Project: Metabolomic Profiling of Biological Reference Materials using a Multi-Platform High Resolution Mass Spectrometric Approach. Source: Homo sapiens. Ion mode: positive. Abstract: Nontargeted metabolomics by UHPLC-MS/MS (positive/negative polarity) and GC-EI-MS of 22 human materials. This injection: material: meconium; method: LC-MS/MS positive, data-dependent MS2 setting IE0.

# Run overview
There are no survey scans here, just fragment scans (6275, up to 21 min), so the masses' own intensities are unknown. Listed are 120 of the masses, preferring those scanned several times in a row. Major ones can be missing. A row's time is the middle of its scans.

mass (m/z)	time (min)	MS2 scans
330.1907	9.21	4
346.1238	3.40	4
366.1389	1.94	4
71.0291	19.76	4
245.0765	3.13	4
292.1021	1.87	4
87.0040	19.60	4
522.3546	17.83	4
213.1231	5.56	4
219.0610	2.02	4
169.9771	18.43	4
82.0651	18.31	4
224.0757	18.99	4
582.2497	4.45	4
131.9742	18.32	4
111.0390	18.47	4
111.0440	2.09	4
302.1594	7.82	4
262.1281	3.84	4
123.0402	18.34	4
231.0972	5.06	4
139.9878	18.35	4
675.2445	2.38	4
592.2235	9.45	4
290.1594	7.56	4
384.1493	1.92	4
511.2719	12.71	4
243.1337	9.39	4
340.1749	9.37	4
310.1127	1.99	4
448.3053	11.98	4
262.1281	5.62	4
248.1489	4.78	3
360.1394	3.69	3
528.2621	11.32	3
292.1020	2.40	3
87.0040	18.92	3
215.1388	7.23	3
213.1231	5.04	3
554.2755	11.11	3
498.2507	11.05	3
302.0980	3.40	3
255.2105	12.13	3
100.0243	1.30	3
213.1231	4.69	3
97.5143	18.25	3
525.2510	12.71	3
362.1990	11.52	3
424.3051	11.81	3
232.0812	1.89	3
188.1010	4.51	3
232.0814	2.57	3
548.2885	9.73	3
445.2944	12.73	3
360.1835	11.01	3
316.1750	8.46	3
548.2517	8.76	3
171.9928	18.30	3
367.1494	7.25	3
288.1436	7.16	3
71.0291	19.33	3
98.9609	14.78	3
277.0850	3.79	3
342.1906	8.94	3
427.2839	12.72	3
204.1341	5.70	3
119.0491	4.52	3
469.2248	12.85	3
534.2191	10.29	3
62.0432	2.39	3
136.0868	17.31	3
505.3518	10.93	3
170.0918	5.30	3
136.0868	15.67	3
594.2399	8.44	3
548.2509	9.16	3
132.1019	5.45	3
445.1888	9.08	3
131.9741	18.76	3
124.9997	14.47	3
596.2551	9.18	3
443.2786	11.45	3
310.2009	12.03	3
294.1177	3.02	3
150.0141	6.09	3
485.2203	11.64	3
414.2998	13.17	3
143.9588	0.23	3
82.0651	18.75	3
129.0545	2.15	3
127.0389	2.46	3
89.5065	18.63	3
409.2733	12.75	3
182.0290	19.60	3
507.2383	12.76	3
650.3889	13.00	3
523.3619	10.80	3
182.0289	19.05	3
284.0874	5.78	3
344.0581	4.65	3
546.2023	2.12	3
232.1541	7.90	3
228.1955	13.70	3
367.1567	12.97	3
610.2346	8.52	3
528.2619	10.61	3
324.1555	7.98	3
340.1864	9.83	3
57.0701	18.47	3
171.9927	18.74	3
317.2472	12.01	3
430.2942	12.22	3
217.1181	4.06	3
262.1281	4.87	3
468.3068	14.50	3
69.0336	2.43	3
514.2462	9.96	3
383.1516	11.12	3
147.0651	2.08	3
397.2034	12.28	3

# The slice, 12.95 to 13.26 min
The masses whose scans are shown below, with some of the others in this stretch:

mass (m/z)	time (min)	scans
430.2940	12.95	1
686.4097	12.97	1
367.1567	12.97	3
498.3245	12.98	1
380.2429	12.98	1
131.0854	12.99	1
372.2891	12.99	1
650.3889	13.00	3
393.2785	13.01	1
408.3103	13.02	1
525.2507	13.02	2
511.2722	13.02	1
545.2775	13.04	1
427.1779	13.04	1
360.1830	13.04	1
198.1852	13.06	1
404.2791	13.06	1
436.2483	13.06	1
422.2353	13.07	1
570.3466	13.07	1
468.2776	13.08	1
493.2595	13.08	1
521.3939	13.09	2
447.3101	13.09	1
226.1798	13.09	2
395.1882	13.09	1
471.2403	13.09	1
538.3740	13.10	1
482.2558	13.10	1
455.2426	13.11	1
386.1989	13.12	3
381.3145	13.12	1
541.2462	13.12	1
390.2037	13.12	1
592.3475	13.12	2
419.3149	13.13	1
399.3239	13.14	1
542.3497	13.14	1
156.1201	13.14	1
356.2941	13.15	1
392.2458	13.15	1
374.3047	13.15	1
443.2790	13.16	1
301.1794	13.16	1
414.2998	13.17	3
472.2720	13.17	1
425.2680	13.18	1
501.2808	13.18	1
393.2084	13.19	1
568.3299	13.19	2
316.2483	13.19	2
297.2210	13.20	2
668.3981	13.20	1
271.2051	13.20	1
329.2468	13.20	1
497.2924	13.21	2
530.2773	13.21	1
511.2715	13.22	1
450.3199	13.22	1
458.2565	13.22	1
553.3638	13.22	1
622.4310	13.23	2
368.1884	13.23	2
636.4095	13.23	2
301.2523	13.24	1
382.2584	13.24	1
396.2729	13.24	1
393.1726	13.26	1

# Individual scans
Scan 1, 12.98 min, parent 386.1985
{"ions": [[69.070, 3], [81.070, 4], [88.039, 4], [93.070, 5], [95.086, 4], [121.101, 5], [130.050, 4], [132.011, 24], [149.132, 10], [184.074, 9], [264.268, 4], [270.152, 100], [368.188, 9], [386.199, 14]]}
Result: Tentative composition C19H32NO5S+. (p = 0.79).
Assigned peaks: 81.070 C6H9+; 93.070 C7H9+; 95.086 C7H11+; 121.101 C9H13+; 132.011 C4H6NO2S+; 149.132 C11H17+; 270.152 C14H24NO2S+; 368.188 C19H30NO4S+; 386.199 C19H32NO5S+ (precursor)

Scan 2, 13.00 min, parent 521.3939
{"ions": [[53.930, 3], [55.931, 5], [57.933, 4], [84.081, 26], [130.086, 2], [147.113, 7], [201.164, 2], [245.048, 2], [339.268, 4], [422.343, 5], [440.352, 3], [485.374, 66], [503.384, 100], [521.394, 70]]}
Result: Ion C30H53N2O5+, likely [M+H]+ of C30H52N2O5; structure open. (p = 0.91). Class: Steroids and steroid derivatives.
Assigned peaks: 84.081 C5H10N+; 147.113 C6H15N2O2+; 422.343 C29H44NO+; 485.374 C30H49N2O3+; 503.384 C30H51N2O4+; 521.394 C30H53N2O5+ (precursor)
Possible structures for C30H52N2O5 [M+H]+ (probability): 0.05 Lys-CDCA, CC(CCC(=O)NC(CCCCN)C(=O)O)C1CCC2C3C(O)CC4CC(O)CCC4(C)C3CCC12C; 0.04 CC(CCC(=O)NCCCCC(N)C(=O)O)C1CCC2C3C(O)CC4CC(O)CCC4(C)C3CCC12C (in silico); 0.04 CC(CCC(=O)NCCCCC(N)C(=O)O)C1CCC2C3CCC4CC(O)CCC4(C)C3CC(O)C12C; 0.04 CC(CCC(=O)NCCCCC(N)C(=O)O)C1CCC2C3CC(O)C4CC(O)CCC4(C)C3CCC12C (in silico); 0.83 other

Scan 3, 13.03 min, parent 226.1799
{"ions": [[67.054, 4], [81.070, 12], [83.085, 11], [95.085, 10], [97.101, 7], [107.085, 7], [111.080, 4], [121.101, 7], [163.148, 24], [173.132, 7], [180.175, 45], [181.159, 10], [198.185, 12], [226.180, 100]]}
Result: Composition C13H24NO2+; not identified further. (p = 1.00).
Assigned peaks: 67.054 C5H7+; 81.070 C6H9+; 83.085 C6H11+; 95.085 C7H11+; 97.101 C7H13+; 107.085 C8H11+; 111.080 C7H11O+; 121.101 C9H13+; 163.148 C12H19+; 173.132 C13H17+; 180.175 C12H22N+; 181.159 C12H21O+; 198.185 C12H24NO+; 226.180 C13H24NO2+ (precursor)

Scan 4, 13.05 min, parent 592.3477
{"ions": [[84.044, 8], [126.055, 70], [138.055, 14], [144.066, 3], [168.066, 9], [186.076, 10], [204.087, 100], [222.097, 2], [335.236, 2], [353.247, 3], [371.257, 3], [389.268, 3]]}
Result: Ion C32H50NO9+, likely [M+H]+ of C32H49NO9; structure open. (p = 0.84).
Assigned peaks: 84.044 C4H6NO+; 126.055 C6H8NO2+; 138.055 C7H8NO2+; 168.066 C8H10NO3+; 186.076 C8H12NO4+; 204.087 C8H14NO5+

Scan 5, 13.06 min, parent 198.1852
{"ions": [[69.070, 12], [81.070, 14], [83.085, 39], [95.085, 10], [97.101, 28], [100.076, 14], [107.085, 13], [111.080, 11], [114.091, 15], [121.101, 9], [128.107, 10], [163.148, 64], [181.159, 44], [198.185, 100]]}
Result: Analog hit: 12-Hydroxy lauric acid | O=C(O)CCCCCCCCCCCO | [M+H-H2O]+ | delta -0.9840 | +HN -O. Ion formula C12H24NO+. Reads as O replaced by NH (such as acid to amide).
Assigned peaks: 69.070 C5H9+; 81.070 C6H9+; 83.085 C6H11+; 95.085 C7H11+; 97.101 C7H13+; 100.076 C5H10NO+; 107.085 C8H11+; 111.080 C7H11O+; 114.091 C6H12NO+; 121.101 C9H13+; 128.107 C7H14NO+; 163.148 C12H19+; 181.159 C12H21O+; 198.185 C12H24NO+ (precursor)

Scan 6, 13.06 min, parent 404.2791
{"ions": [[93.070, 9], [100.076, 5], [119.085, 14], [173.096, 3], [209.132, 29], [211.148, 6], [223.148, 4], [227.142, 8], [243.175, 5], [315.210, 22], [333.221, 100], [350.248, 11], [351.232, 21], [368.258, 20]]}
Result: Ion C24H38NO4+, likely [M+H]+ of C24H37NO4; structure open. (p = 0.82). Class: Steroids and steroid derivatives.
Assigned peaks: 93.070 C7H9+; 100.076 C5H10NO+; 119.085 C9H11+; 209.132 C16H17+; 211.148 C16H19+; 227.142 C16H19O+; 243.175 C17H23O+; 315.210 C24H27+; 333.221 C24H29O+; 350.248 C24H32NO+; 351.232 C24H31O2+; 368.258 C24H34NO2+
Possible structures for C24H37NO4 [M+H]+ (probability): 0.12 CC(CCC(N)=O)C1CCC2C3C(O)CC4=CC(=O)CCC4(C)C3CC(O)C12C (in silico); 0.88 other

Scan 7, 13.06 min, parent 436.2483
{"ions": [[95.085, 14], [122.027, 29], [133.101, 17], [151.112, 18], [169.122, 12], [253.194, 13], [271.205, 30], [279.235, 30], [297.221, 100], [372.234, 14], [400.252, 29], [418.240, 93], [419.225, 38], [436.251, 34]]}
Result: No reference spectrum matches. No formula scored well. By mass alone: 169.122 C10H17O2+, 151.112 C10H15O+, 133.101 C10H13+, 95.085 C7H11+.

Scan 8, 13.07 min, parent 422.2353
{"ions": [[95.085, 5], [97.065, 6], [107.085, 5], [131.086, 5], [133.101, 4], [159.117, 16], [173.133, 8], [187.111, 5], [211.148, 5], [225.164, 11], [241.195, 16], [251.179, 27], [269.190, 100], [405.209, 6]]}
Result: Composition C23H36NO4S+; not identified further. (p = 0.98).
Assigned peaks: 95.085 C7H11+; 97.065 C6H9O+; 107.085 C8H11+; 131.086 C10H11+; 133.101 C10H13+; 159.117 C12H15+; 173.133 C13H17+; 187.111 C13H15O+; 211.148 C16H19+; 225.164 C17H21+; 241.195 C18H25+; 251.179 C19H23+; 269.190 C19H25O+; 405.209 C23H33O4S+

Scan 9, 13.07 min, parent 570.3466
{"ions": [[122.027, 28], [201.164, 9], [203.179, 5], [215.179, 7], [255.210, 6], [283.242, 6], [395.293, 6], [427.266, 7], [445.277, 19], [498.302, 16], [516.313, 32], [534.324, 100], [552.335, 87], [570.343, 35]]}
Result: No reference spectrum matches. Tentative formulas, best first: C30H52NO7S+, score 0.55. The first would be C30H51NO7S as [M+H]+. Under C30H52NO7S+: assigned product ions: 552.335 C30H50NO6S+, 534.324 C30H48NO5S+, 516.313 C30H46NO4S+, 498.302 C30H44NO3S+, 445.277 C27H41O3S+, 427.266 C27H39O2S+, 395.293 C27H39O2+, 283.242 C21H31+, 255.210 C19H27+, 215.179 C16H23+, 203.179 C15H23+, 201.164 C15H21+, 122.027 C3H8NO2S+. Mass differences fit 2 H2O to 534.324.

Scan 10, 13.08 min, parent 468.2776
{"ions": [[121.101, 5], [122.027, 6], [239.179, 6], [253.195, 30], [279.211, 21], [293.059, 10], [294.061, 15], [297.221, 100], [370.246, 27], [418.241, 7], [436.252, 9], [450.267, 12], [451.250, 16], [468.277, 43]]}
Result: Tentative composition C25H42NO5S+. (p = 0.88).
Assigned peaks: 121.101 C9H13+; 122.027 C3H8NO2S+; 239.179 C18H23+; 253.195 C19H25+; 297.221 C21H29O+; 418.241 C24H36NO3S+; 436.252 C24H38NO4S+; 450.267 C25H40NO4S+; 451.250 C25H39O5S+; 468.277 C25H42NO5S+ (precursor)

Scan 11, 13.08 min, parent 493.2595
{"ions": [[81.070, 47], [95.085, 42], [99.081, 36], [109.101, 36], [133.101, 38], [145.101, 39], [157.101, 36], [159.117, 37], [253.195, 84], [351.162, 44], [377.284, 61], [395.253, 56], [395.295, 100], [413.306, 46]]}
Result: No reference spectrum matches. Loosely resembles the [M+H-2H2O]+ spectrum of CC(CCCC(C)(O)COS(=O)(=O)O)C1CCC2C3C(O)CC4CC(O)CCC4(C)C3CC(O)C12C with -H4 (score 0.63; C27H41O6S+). Tentative formulas, best first: C27H41O6S+, score 0.13. By mass alone: 159.117 C12H15+, 157.101 C12H13+, 145.101 C11H13+, 133.101 C10H13+, 109.101 C8H13+, 99.081 C6H11O+, 95.085 C7H11+, 81.070 C6H9+.

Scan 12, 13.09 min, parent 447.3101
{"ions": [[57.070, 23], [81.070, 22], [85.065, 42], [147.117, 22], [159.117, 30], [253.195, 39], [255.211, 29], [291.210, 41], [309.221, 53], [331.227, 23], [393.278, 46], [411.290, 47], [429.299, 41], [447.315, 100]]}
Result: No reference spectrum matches. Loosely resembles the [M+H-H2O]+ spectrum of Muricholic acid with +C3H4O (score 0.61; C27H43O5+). Tentative formulas, best first: C27H43O5+, score 0.97. Under C27H43O5+: fragment formulas: 429.299 C27H41O4+, 411.290 C27H39O3+, 393.278 C27H37O2+, 331.227 C21H31O3+, 255.211 C19H27+, 253.195 C19H25+, 159.117 C12H15+, 147.117 C11H15+, 85.065 C5H9O+, 81.070 C6H9+, 57.070 C4H9+. Mass differences fit H2O to 429.299, 2 H2O to 411.290, 3 H2O to 393.278.

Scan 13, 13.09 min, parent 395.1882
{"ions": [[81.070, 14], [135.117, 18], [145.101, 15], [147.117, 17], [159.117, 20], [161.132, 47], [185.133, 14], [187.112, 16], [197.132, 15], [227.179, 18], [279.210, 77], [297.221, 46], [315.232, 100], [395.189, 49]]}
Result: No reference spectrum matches. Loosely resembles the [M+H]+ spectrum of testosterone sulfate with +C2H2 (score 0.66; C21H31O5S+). Tentative formulas, best first: C21H31O5S+, score 0.68. The first would be C21H30O5S as [M+H]+. Under C21H31O5S+: fragment formulas: 315.232 C21H31O2+, 297.221 C21H29O+, 227.179 C17H23+, 197.132 C15H17+, 187.112 C13H15O+, 185.133 C14H17+, 161.132 C12H17+, 159.117 C12H15+, 147.117 C11H15+, 145.101 C11H13+, 135.117 C10H15+, 81.070 C6H9+. Mass differences fit SO3 to 315.232.

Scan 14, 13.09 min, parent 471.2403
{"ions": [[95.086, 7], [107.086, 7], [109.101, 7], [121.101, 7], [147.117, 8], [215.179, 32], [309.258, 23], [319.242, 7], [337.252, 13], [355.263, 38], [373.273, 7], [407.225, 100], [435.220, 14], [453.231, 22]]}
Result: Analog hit: 12-Ketolithocholic acid | CC(CCC(=O)O)C1CCC2C3CCC4CC(O)CCC4(C)C3CC(=O)C12C | [M+H]+ | delta +79.9568 | +O3S. So [M+H]+ of C24H38O7S. The formula is firmer than the structure.
Assigned peaks: 95.086 C7H11+; 107.086 C8H11+; 109.101 C8H13+; 121.101 C9H13+; 147.117 C11H15+; 215.179 C16H23+; 309.258 C23H33+; 373.273 C24H37O3+; 407.225 C23H35O4S+; 435.220 C24H35O5S+; 453.231 C24H37O6S+

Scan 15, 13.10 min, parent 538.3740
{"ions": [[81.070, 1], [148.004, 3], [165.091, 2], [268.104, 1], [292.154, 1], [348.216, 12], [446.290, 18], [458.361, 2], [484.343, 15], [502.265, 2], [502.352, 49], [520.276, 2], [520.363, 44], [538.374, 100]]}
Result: Ion C30H52NO7+, likely [M+H]+ of C30H51NO7; structure open. (p = 0.76). Class: Steroids and steroid derivatives.
Assigned peaks: 165.091 C10H13O2+; 348.216 C20H30NO4+; 484.343 C30H46NO4+; 502.352 C30H48NO5+; 520.363 C30H50NO6+; 538.374 C30H52NO7+ (precursor)

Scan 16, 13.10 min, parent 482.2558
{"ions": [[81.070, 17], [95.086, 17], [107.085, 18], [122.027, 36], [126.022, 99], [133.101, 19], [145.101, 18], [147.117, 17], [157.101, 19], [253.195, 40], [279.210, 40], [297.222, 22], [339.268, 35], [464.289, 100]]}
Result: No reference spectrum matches. No formula scored well. By mass alone: 157.101 C12H13+, 147.117 C11H15+, 145.101 C11H13+, 133.101 C10H13+, 107.085 C8H11+, 95.086 C7H11+, 81.070 C6H9+.

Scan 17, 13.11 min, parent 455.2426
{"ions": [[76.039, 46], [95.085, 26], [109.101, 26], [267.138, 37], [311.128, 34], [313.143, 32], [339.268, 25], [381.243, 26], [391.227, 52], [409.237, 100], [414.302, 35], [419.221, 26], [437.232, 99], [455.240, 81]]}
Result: Composition C27H35O6+; not identified further. (p = 1.00).
Assigned peaks: 95.085 C7H11+; 109.101 C8H13+; 267.138 C18H19O2+; 311.128 C19H19O4+; 313.143 C19H21O4+; 339.268 C24H35O+; 381.243 C25H33O3+; 391.227 C26H31O3+; 409.237 C26H33O4+; 419.221 C27H31O4+; 437.232 C27H33O5+; 455.240 C27H35O6+ (precursor)

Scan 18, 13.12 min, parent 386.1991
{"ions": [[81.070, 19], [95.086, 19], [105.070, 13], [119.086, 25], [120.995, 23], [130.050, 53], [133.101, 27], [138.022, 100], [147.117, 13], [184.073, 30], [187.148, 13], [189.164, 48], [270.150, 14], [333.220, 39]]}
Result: Tentative composition C19H32NO5S+. (p = 0.78).
Assigned peaks: 81.070 C6H9+; 95.086 C7H11+; 105.070 C8H9+; 119.086 C9H11+; 120.995 C3H5O3S+; 130.050 C5H8NO3+; 133.101 C10H13+; 138.022 C3H8NO3S+; 147.117 C11H15+; 187.148 C14H19+; 189.164 C14H21+

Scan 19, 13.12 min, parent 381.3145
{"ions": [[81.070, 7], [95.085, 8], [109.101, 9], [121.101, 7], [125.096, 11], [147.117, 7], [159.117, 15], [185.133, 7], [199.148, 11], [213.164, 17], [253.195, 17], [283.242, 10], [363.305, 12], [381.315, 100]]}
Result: Composition C27H41O+; not identified further. (p = 1.00). Class: Steroids and steroid derivatives.
Assigned peaks: 81.070 C6H9+; 95.085 C7H11+; 109.101 C8H13+; 121.101 C9H13+; 125.096 C8H13O+; 147.117 C11H15+; 159.117 C12H15+; 185.133 C14H17+; 199.148 C15H19+; 213.164 C16H21+; 253.195 C19H25+; 283.242 C21H31+; 363.305 C27H39+; 381.315 C27H41O+ (precursor)

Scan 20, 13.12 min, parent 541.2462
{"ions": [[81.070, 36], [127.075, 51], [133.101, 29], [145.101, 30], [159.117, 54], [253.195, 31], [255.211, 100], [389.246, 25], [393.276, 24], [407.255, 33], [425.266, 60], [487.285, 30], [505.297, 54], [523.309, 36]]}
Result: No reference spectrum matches. No formula scored well. By mass alone: 159.117 C12H15+, 145.101 C11H13+, 133.101 C10H13+, 127.075 C7H11O2+, 81.070 C6H9+.

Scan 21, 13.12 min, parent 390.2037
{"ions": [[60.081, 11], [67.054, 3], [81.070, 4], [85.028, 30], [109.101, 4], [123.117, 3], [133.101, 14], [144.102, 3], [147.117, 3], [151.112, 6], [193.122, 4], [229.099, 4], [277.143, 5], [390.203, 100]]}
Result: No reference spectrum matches. Tentative formulas, best first: C18H33NO6P+, score 0.19. By mass alone: 151.112 C10H15O+, 147.117 C11H15+, 144.102 C7H14NO2+, 133.101 C10H13+, 123.117 C9H15+, 109.101 C8H13+, 85.028 C4H5O2+, 81.070 C6H9+, 67.054 C5H7+, 60.081 C3H10N+. Often a marker: 85.028 (the acylcarnitine marker); isomers are possible.

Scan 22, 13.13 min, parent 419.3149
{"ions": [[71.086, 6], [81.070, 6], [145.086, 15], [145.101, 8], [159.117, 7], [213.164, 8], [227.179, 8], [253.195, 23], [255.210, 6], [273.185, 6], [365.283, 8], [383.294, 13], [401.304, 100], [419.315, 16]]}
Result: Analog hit: Varanic acid | CC(CCC(O)C(C)C(=O)O)C1CCC2C3C(O)CC4CC(O)CCC4(C)C3CC(O)C12C | [M+H-2H2O]+ | delta -12.0000 | -C. Ion formula C26H43O4+. The link is tentative.
Assigned peaks: 145.086 C7H13O3+; 145.101 C11H13+; 159.117 C12H15+; 213.164 C16H21+; 227.179 C17H23+; 255.210 C19H27+; 273.185 C18H25O2+; 383.294 C26H39O2+; 401.304 C26H41O3+; 419.315 C26H43O4+ (precursor)

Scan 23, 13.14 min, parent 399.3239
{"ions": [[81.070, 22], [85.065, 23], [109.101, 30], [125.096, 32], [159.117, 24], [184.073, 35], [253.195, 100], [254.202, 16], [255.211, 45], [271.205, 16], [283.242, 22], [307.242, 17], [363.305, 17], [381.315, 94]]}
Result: Level 4: C27H43O2+.
Assigned peaks: 81.070 C6H9+; 85.065 C5H9O+; 109.101 C8H13+; 125.096 C8H13O+; 159.117 C12H15+; 253.195 C19H25+; 254.202 C19H26+•; 255.211 C19H27+; 271.205 C19H27O+; 283.242 C21H31+; 363.305 C27H39+; 381.315 C27H41O+

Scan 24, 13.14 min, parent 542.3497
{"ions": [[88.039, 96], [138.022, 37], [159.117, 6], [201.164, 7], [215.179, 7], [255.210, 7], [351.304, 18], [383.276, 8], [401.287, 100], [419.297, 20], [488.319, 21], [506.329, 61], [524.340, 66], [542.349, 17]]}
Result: Ion C29H52NO6S+, likely [M+H]+ of C29H51NO6S; structure open. (p = 0.96). Class: Steroids and steroid derivatives.
Assigned peaks: 88.039 C3H6NO2+; 138.022 C3H8NO3S+; 159.117 C12H15+; 201.164 C15H21+; 215.179 C16H23+; 255.210 C19H27+; 351.304 C26H39+; 383.276 C26H39S+; 401.287 C26H41OS+; 419.297 C26H43O2S+; 488.319 C29H46NO3S+; 506.329 C29H48NO4S+; 524.340 C29H50NO5S+; 542.349 C29H52NO6S+ (precursor)

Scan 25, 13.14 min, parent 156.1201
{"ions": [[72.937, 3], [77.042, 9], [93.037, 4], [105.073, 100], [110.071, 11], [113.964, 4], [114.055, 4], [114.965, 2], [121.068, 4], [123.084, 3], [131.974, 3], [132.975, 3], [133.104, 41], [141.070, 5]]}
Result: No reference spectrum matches. No formula scored well.

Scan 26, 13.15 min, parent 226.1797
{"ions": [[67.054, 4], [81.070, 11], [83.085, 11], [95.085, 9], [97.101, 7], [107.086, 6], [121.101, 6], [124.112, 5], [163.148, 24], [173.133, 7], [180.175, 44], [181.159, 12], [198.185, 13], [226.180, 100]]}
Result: Composition C13H24NO2+; not identified further. (p = 1.00).
Assigned peaks: 67.054 C5H7+; 81.070 C6H9+; 83.085 C6H11+; 95.085 C7H11+; 97.101 C7H13+; 107.086 C8H11+; 121.101 C9H13+; 124.112 C8H14N+; 163.148 C12H19+; 173.133 C13H17+; 180.175 C12H22N+; 181.159 C12H21O+; 198.185 C12H24NO+; 226.180 C13H24NO2+ (precursor)

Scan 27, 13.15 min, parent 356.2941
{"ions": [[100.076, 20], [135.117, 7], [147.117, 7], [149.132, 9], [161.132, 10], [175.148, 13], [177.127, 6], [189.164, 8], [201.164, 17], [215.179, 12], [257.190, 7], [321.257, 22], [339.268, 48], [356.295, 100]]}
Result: Composition C24H38NO+; not identified further. (p = 0.99). Class: Steroids and steroid derivatives.
Assigned peaks: 100.076 C5H10NO+; 135.117 C10H15+; 147.117 C11H15+; 149.132 C11H17+; 161.132 C12H17+; 175.148 C13H19+; 177.127 C12H17O+; 189.164 C14H21+; 201.164 C15H21+; 215.179 C16H23+; 257.190 C18H25O+; 321.257 C24H33+; 339.268 C24H35O+; 356.295 C24H38NO+ (precursor)

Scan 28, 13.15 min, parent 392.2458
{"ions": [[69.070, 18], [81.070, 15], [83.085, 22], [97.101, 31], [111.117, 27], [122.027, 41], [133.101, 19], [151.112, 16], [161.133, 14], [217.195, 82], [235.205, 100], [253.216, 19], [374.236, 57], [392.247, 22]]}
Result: Level 4: C19H37NO5S | [M+H]+.
Assigned peaks: 69.070 C5H9+; 81.070 C6H9+; 83.085 C6H11+; 97.101 C7H13+; 111.117 C8H15+; 122.027 C3H8NO2S+; 133.101 C10H13+; 151.112 C10H15O+; 161.133 C12H17+; 217.195 C16H25+; 235.205 C16H27O+; 253.216 C16H29O2+; 374.236 C19H36NO4S+; 392.247 C19H38NO5S+ (precursor)

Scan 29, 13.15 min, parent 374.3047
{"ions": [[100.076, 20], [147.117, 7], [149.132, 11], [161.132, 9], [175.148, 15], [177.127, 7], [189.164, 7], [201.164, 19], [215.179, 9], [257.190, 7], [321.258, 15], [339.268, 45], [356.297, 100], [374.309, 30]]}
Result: Tentative composition C24H40NO2+. (p = 0.70).
Assigned peaks: 100.076 C5H10NO+; 147.117 C11H15+; 149.132 C11H17+; 161.132 C12H17+; 175.148 C13H19+; 177.127 C12H17O+; 189.164 C14H21+; 201.164 C15H21+; 215.179 C16H23+; 257.190 C18H25O+; 321.258 C24H33+; 339.268 C24H35O+; 374.309 C24H40NO2+ (precursor)
Possible structures (probability): 0.18 CC(CCC(N)=O)C1CCC2C3CC=C4CC(O)CCC4(C)C3CCC12C as [M+H]+; 0.05 CC(CCC(N)=O)C1CCC2C3C(O)CC4CC(O)CCC4(C)C3CCC12C as [M+H-H2O]+; 0.04 CC(CCC(N)=O)C1CCC2C3CC(O)C4CC(O)CCC4(C)C3CCC12C as [M+H-H2O]+ (in silico); 0.73 other

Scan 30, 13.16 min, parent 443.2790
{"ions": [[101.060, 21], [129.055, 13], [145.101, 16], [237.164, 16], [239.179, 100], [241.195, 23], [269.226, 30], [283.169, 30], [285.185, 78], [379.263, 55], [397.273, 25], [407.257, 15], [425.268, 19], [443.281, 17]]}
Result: Composition C27H39O5+; not identified further. (p = 0.98).
Assigned peaks: 101.060 C5H9O2+; 129.055 C6H9O3+; 145.101 C11H13+; 237.164 C18H21+; 239.179 C18H23+; 241.195 C18H25+; 269.226 C20H29+; 283.169 C19H23O2+; 285.185 C19H25O2+; 379.263 C26H35O2+; 397.273 C26H37O3+; 407.257 C27H35O3+; 425.268 C27H37O4+; 443.281 C27H39O5+ (precursor)

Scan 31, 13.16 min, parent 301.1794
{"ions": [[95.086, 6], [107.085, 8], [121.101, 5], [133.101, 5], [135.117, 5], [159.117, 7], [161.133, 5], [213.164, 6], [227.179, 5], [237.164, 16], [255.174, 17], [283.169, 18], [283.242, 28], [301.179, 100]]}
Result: Composition C19H25O3+; not identified further. (p = 0.98).
Assigned peaks: 95.086 C7H11+; 107.085 C8H11+; 121.101 C9H13+; 133.101 C10H13+; 135.117 C10H15+; 159.117 C12H15+; 161.133 C12H17+; 213.164 C16H21+; 227.179 C17H23+; 237.164 C18H21+; 255.174 C18H23O+; 283.169 C19H23O2+; 301.179 C19H25O3+ (precursor)

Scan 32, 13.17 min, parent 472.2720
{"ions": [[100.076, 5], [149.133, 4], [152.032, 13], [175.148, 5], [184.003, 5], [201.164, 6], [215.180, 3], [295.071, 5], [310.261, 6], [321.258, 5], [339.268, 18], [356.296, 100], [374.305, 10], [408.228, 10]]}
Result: Ion C24H42NO6S+, likely [M+H]+ of C24H41NO6S; structure open.

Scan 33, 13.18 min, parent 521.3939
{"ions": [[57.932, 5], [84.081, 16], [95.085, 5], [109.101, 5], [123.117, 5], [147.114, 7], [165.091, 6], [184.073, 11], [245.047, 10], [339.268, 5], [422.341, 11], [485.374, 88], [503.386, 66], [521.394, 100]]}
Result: Level 3: C30H52N2O5 | [M+H]+ | CC(CCC(=O)NCCCCC(N)C(=O)O)C1CCC2C3CCC4CC(O)CCC4(C)C3CC(O)C12C or isomer The spectrum does not separate it from Lys-CDCA (CC(CCC(=O)NC(CCCCN)C(=O)O)C1CCC2C3C(O)CC4CC(O)CCC4(C)C3CCC12C).
Assigned peaks: 84.081 C5H10N+; 147.114 C6H15N2O2+; 422.341 C29H44NO+; 485.374 C30H49N2O3+; 503.386 C30H51N2O4+; 521.394 C30H53N2O5+ (precursor)

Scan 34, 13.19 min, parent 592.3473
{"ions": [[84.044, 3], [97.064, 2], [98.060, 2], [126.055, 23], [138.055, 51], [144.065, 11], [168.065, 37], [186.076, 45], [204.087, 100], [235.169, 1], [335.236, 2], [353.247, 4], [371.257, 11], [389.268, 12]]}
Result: Ion C32H50NO9+, likely [M+H]+ of C32H49NO9; structure open. (p = 0.85).
Assigned peaks: 126.055 C6H8NO2+; 138.055 C7H8NO2+; 144.065 C6H10NO3+; 168.065 C8H10NO3+; 186.076 C8H12NO4+; 204.087 C8H14NO5+; 371.257 C24H35O3+; 389.268 C24H37O4+

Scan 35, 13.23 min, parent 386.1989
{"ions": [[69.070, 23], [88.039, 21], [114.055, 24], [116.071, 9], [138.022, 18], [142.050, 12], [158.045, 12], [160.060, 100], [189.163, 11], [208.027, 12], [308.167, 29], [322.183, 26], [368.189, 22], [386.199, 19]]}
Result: Composition C19H32NO5S+; not identified further. (p = 0.97). Class: Carboxylic acids and derivatives.
Assigned peaks: 69.070 C5H9+; 88.039 C3H6NO2+; 114.055 C5H8NO2+; 116.071 C5H10NO2+; 138.022 C3H8NO3S+; 142.050 C6H8NO3+; 158.045 C6H8NO4+; 160.060 C6H10NO4+; 189.163 C14H21+; 208.027 C6H10NO5S+; 308.167 C17H26NO2S+; 322.183 C18H28NO2S+; 368.189 C19H30NO4S+; 386.199 C19H32NO5S+ (precursor)

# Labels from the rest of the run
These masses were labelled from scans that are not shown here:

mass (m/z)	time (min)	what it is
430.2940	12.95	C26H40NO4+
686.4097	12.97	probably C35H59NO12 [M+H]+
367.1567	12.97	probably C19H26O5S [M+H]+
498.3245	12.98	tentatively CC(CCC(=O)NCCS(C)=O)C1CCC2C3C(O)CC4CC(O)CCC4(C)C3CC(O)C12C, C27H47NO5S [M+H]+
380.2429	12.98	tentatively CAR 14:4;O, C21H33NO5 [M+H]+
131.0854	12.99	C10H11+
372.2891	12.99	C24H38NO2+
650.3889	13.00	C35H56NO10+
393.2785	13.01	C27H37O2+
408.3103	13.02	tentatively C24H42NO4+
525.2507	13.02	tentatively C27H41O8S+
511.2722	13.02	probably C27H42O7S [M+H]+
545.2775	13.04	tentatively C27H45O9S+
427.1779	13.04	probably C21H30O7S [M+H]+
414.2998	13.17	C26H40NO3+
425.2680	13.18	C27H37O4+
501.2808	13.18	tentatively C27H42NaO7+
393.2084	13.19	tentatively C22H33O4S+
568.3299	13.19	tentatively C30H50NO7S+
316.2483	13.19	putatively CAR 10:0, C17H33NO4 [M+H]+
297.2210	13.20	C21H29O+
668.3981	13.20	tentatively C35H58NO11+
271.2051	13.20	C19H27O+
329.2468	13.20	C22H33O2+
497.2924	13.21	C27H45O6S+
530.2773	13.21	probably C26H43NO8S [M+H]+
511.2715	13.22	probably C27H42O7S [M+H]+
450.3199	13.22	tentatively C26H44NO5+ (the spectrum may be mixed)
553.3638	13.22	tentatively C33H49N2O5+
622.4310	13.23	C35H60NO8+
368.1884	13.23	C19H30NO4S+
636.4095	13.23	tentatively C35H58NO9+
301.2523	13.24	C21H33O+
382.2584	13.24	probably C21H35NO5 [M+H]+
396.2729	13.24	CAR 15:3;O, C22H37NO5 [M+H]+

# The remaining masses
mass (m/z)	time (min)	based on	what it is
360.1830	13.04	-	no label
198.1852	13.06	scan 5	C12H24NO+
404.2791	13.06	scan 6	probably C24H37NO4 [M+H]+
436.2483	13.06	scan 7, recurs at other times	no label (perhaps background, or a peak's tail)
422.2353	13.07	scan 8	C23H36NO4S+
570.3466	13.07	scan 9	no label
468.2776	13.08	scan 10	tentatively C25H42NO5S+
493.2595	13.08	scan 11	no label
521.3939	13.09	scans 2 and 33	tentatively CC(CCC(=O)NCCCCC(N)C(=O)O)C1CCC2C3CCC4CC(O)CCC4(C)C3CC(O)C12C or an isomer, C30H52N2O5 [M+H]+
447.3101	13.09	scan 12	no label
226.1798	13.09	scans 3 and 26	C13H24NO2+
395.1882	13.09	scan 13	no label
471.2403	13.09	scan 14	probably C24H38O7S [M+H]+
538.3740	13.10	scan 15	probably C30H51NO7 [M+H]+
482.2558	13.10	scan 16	no label
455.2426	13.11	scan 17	C27H35O6+
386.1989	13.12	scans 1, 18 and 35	tentatively C19H32NO5S+
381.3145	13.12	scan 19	C27H41O+
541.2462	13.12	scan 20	no label
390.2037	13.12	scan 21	no label
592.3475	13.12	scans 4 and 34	probably C32H49NO9 [M+H]+
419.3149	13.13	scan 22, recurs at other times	C26H43O4+ (perhaps background, or a peak's tail)
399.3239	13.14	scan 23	C27H43O2+
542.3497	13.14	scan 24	probably C29H51NO6S [M+H]+
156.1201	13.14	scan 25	no label
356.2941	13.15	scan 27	C24H38NO+
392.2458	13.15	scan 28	probably C19H37NO5S [M+H]+
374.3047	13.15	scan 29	tentatively C24H40NO2+
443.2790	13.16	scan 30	C27H39O5+
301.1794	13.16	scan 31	C19H25O3+
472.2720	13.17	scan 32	probably C24H41NO6S [M+H]+
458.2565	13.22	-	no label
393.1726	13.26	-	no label